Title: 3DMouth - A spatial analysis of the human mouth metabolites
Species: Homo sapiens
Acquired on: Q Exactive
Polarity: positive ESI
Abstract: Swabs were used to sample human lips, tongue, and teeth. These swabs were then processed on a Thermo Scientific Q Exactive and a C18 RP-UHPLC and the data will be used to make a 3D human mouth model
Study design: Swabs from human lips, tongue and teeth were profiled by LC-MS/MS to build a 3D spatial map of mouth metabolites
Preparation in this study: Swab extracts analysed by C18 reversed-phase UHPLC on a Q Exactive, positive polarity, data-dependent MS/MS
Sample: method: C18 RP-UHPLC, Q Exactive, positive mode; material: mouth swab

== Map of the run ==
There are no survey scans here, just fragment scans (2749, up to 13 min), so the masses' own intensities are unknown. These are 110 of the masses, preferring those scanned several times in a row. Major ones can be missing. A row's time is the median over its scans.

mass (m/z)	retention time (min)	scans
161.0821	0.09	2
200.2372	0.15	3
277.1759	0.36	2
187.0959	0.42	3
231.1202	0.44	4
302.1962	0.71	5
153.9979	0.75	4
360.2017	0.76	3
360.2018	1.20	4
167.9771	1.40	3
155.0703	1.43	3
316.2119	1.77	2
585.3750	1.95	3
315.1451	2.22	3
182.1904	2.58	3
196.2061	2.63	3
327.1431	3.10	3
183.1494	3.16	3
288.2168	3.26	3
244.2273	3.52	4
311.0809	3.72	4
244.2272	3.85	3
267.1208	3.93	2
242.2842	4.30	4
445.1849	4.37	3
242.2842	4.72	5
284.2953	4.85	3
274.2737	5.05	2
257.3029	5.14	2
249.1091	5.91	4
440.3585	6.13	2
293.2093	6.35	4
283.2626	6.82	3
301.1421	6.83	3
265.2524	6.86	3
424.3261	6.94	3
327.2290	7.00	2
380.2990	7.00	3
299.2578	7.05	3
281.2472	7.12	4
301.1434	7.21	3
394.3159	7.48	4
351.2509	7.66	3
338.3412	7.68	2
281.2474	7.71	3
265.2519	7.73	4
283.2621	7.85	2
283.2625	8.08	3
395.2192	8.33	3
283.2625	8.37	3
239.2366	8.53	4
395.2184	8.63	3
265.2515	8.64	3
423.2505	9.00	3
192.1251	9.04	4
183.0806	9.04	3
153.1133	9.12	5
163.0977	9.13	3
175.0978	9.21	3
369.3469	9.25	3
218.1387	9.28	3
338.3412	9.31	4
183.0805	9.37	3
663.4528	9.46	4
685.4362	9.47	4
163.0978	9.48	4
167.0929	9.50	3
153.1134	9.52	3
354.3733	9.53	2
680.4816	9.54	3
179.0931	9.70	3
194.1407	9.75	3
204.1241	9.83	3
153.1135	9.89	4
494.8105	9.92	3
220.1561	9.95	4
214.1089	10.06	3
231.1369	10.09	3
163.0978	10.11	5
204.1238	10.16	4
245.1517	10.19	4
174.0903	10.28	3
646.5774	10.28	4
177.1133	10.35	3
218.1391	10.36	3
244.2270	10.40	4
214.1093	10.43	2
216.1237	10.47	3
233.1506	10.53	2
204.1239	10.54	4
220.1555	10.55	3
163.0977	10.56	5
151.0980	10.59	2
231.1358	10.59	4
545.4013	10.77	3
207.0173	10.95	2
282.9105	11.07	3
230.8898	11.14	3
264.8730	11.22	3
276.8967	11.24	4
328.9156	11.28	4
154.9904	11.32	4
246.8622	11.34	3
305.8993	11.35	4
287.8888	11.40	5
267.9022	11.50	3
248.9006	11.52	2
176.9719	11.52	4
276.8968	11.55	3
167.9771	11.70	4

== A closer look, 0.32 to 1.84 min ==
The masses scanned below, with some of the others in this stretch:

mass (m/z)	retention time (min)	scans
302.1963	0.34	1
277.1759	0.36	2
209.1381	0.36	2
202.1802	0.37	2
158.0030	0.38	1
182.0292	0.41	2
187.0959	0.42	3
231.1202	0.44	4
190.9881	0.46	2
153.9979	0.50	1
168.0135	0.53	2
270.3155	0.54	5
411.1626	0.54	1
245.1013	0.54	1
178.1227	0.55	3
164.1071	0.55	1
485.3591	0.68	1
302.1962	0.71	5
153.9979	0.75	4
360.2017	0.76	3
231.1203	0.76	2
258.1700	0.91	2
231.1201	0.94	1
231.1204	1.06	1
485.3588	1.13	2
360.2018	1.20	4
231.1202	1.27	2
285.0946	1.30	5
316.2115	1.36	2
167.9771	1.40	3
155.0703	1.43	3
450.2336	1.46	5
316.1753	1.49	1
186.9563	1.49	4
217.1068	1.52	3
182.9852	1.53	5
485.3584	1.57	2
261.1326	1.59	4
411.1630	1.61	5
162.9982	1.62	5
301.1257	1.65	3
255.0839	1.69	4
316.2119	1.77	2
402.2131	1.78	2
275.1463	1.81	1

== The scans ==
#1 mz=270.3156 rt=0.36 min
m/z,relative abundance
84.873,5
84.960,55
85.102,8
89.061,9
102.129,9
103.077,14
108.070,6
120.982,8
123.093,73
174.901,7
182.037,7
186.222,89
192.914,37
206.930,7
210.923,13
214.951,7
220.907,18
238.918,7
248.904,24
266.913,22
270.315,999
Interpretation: Best ion formula, uncertain: C18H40N+. This scan alone may not settle the call.

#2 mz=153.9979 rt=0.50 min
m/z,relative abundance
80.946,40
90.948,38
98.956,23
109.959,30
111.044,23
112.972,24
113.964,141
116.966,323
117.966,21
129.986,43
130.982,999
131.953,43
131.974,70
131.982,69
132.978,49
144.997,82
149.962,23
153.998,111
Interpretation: Likely inorganic or metal-containing ion. Estimated probability 0.80.

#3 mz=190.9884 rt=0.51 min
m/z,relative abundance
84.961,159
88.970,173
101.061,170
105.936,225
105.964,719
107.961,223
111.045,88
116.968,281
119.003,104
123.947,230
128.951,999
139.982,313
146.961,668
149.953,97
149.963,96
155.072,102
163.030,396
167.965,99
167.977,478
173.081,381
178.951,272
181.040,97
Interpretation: Likely inorganic or metal-containing ion. Estimated probability 0.80.

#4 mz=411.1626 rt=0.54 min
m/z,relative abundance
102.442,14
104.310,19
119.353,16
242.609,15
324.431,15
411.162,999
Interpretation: Composition C18H28NaO9+; not identified further. Another ion of the same compound would help confirm this.

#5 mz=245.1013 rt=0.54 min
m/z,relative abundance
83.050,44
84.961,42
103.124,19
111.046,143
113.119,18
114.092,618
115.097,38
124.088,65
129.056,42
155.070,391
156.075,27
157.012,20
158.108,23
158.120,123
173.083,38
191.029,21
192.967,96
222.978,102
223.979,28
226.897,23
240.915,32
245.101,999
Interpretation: Best ion formula, uncertain: C10H14N4NaO2+. This scan alone may not settle the call. Estimated probability 0.79.
Peak assignments:
  83.050: C5H7O+
  111.046: C6H7O2+
  114.092: C6H12NO+
  124.088: C6H10N3+
  173.083: C9H9N4+
  245.101: C10H14N4NaO2+ precursor

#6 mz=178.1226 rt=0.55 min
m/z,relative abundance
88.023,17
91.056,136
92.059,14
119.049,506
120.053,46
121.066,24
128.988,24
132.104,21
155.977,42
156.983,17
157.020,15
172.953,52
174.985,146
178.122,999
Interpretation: Composition C11H16NO+; not identified further. This scan alone may not settle the call. Estimated probability 0.98.
Peak assignments:
  91.056: C7H7+ loss of C4H9NO
  119.049: C8H7O+ loss of C3H9N
  121.066: C8H9O+ loss of C3H7N
  178.122: C11H16NO+ precursor

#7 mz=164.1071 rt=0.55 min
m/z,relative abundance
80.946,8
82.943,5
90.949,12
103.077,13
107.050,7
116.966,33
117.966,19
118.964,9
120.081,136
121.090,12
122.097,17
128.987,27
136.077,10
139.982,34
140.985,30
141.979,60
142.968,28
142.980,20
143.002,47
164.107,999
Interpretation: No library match. Formula: undetermined. Precursor loses C2H2O to 122.097. Small ions: 122.097 C8H12N+.

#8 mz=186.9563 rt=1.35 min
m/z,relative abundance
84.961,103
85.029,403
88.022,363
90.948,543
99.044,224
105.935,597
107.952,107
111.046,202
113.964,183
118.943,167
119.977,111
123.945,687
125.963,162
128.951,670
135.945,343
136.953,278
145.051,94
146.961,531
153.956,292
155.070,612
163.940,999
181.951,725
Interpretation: Likely inorganic or metal-containing ion. Estimated probability 0.80.

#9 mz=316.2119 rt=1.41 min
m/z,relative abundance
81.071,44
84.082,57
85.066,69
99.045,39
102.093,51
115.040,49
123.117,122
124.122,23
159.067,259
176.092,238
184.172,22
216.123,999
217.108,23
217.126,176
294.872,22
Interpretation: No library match. Tentative formulas, best first: C16H30NO5+, score 0.70. If right, neutral C16H29NO5, [M+H]+. Under C16H30NO5+: fragment formulas: 216.123 C10H18NO4+, 176.092 C7H14NO4+, 159.067 C7H11O4+, 123.117 C9H15+, 115.040 C5H7O3+, 102.093 C5H12NO+, 85.066 C5H9O+, 84.082 C5H10N+, 81.071 C6H9+.

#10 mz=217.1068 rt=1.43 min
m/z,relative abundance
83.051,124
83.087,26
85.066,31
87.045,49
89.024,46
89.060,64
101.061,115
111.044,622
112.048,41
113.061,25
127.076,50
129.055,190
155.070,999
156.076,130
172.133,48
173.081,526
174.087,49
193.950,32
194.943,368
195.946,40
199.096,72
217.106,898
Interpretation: Best ion formula, uncertain: C10H17O5+. Estimated probability 0.86.
Peak assignments:
  83.051: C5H7O+
  87.045: C4H7O2+
  89.024: C3H5O3+
  89.060: C4H9O2+
  101.061: C5H9O2+
  111.044: C6H7O2+
  127.076: C7H11O2+ loss of C3H6O3
  129.055: C6H9O3+ loss of C4H8O2
  155.070: C8H11O3+ loss of C2H6O2
  173.081: C8H13O4+ loss of C2H4O
  199.096: C10H15O4+ loss of H2O
  217.106: C10H17O5+ precursor

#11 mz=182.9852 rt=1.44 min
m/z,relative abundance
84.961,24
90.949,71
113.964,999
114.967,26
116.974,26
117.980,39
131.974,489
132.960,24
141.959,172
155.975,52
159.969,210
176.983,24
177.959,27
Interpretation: Likely inorganic or metal-containing ion. Estimated probability 0.80.

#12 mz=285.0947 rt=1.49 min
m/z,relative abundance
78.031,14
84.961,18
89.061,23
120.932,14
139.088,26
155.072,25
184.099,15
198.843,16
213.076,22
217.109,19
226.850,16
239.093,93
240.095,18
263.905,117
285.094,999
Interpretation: Best ion formula, uncertain: C11H18NaO7+.

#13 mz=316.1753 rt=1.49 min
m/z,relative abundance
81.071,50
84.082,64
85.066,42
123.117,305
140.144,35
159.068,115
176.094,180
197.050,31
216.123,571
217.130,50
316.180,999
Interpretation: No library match. Tentative formulas, best first: C15H26NO6+, score 0.74. Under C15H26NO6+: fragment formulas: 216.123 C10H18NO4+, 176.094 C7H14NO4+, 140.144 C9H18N+, 123.117 C9H15+, 85.066 C5H9O+, 84.082 C5H10N+, 81.071 C6H9+.

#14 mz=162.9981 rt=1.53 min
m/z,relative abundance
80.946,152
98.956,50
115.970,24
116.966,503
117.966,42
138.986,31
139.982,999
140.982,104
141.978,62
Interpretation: Likely inorganic or metal-containing ion. Estimated probability 0.80.

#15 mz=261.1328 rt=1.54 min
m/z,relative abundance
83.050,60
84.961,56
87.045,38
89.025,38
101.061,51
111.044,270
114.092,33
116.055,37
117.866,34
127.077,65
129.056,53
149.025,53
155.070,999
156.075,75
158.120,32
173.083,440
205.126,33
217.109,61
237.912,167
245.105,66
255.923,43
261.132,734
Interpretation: Reads as magnesium adduct ion (MgC12H19N3O2+). Estimated probability 0.65.

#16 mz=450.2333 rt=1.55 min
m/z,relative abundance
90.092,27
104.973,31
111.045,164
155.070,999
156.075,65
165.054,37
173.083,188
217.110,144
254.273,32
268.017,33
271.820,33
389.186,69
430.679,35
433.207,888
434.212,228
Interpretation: Likely 1,4,7,14,17,20-hexaoxacyclohexacosane-8,13,21,26-tetrone, O=C1CCCCC(=O)OCCOCCOC(=O)CCCCC(=O)OCCOCCO1 (C20H32O10, [M+NH4]+). Estimated probability 0.73. Likely class: Carboxylic acids and derivatives.
Possible structures for C20H32O10 [M+NH4]+ (probability):
  1,4,7,14,17,20-hexaoxacyclohexacosane-8,13,21,26-tetrone, O=C1CCCCC(=O)OCCOCCOC(=O)CCCCC(=O)OCCOCCO1: 0.73
  not listed: 0.27
Peak assignments:
  111.045: C6H7O2+
  155.070: C8H11O3+
  173.083: C8H13O4+
  389.186: C18H29O9+ loss of C2H7NO
  433.207: C20H33O10+ loss of NH3

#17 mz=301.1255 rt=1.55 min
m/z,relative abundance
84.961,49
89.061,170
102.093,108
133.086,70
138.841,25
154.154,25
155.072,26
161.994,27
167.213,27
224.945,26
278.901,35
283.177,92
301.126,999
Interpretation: C13H18N4NaO3+; most likely C13H18N4O3 as [M+Na]+. No structure assigned. Another ion of the same compound would help confirm this. Estimated probability 0.81.
Peak assignments:
  102.093: C5H12NO+
  155.072: C8H11O3+
  301.126: C13H18N4NaO3+ precursor

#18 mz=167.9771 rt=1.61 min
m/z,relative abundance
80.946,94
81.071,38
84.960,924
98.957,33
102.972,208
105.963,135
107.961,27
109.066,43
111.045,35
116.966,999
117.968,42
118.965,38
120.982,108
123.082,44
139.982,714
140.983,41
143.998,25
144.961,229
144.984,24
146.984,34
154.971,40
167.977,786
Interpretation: Likely inorganic or metal-containing ion. Estimated probability 0.80.

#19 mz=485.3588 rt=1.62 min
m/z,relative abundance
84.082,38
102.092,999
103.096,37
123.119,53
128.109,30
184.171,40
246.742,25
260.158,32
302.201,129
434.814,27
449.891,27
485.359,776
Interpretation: Likely CC1(C)CC(OC(=O)CCC(=O)OC2CC(C)(C)N(CCO)C(C)(C)C2)CC(C)(C)N1CCO (C26H48N2O6, [M+H]+). Estimated probability 0.72. Likely class: Piperidines.
Possible structures for C26H48N2O6 [M+H]+ (probability):
  CC1(C)CC(OC(=O)CCC(=O)OC2CC(C)(C)N(CCO)C(C)(C)C2)CC(C)(C)N1CCO: 0.72
  CCON1C(C)(C)CC(OC(=O)CCC(=O)OC2CC(C)(C)N(OCC)C(C)(C)C2)CC1(C)C: 0.04
  not listed: 0.24
Peak assignments:
  102.092: C5H12NO+
  123.119: C9H15+
  485.359: C26H49N2O6+ precursor

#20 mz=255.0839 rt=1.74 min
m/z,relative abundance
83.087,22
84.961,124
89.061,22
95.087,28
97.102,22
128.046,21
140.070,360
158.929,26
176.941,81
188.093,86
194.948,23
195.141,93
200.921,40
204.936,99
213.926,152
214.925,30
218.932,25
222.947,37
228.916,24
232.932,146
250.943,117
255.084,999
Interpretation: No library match. Formula: undetermined. Small ions: 97.102 C7H13+, 95.087 C7H11+, 89.061 C4H9O2+, 83.087 C6H11+.

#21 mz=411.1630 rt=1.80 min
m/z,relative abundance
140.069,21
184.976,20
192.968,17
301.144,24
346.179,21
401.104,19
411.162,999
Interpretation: Best ion formula, uncertain: C16H23N6O7+. This scan alone may not settle the call.

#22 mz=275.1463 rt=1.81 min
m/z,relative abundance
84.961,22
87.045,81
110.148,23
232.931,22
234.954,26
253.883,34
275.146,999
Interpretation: Best ion formula, uncertain: C11H24NaO6+. Another ion of the same compound would help confirm this.

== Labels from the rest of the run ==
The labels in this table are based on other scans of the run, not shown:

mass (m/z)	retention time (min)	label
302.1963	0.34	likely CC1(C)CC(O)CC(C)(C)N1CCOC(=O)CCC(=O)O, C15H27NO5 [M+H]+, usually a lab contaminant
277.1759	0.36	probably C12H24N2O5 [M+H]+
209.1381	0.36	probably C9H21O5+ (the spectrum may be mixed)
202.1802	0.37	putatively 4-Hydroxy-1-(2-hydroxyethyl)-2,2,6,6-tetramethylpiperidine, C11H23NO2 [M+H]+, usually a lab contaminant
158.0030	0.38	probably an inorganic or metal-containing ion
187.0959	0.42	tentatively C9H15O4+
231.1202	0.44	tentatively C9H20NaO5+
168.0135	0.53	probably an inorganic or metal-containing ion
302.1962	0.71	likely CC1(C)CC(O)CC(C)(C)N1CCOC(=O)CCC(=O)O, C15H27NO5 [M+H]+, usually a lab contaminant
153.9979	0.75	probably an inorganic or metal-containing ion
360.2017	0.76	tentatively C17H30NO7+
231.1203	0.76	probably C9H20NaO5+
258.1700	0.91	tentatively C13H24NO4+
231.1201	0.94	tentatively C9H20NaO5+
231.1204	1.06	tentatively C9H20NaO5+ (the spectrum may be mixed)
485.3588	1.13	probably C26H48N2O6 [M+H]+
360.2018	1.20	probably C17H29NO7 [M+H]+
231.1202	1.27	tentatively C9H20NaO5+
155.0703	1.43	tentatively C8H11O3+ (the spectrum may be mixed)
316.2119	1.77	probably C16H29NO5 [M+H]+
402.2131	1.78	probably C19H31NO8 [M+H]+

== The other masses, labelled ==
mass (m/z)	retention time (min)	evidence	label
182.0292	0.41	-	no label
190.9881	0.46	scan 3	probably an inorganic or metal-containing ion
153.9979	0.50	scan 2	probably an inorganic or metal-containing ion
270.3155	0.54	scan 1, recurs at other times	tentatively C18H40N+ (perhaps background, or a peak's tail)
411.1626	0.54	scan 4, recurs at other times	probably C18H28NaO9+ (perhaps background, or a peak's tail)
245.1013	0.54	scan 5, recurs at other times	tentatively C10H14N4NaO2+ (perhaps background, or a peak's tail)
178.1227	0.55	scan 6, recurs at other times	probably C11H16NO+ (perhaps background, or a peak's tail)
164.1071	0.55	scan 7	no label
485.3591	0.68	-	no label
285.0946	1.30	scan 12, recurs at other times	tentatively C11H18NaO7+ (perhaps background, or a peak's tail)
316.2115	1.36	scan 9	no label
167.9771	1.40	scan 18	probably an inorganic or metal-containing ion
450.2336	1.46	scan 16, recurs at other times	likely 1,4,7,14,17,20-hexaoxacyclohexacosane-8,13,21,26-tetrone, C20H32O10 [M+NH4]+, usually a lab contaminant (perhaps background, or a peak's tail)
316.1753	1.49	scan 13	no label
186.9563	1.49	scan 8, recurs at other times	probably an inorganic or metal-containing ion (perhaps background, or a peak's tail)
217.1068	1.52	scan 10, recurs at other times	tentatively C10H17O5+ (perhaps background, or a peak's tail)
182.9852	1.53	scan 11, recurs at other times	probably an inorganic or metal-containing ion (perhaps background, or a peak's tail)
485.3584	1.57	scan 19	likely CC1(C)CC(OC(=O)CCC(=O)OC2CC(C)(C)N(CCO)C(C)(C)C2)CC(C)(C)N1CCO, C26H48N2O6 [M+H]+, usually a lab contaminant
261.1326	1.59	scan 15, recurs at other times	probably a magnesium adduct ion (perhaps background, or a peak's tail)
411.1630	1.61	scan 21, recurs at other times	tentatively C16H23N6O7+ (perhaps background, or a peak's tail)
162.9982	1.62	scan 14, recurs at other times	probably an inorganic or metal-containing ion (perhaps background, or a peak's tail)
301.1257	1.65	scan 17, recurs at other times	probably C13H18N4O3 [M+Na]+ (perhaps background, or a peak's tail)
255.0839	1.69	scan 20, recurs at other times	no label (perhaps background, or a peak's tail)
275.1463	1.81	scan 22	tentatively C11H24NaO6+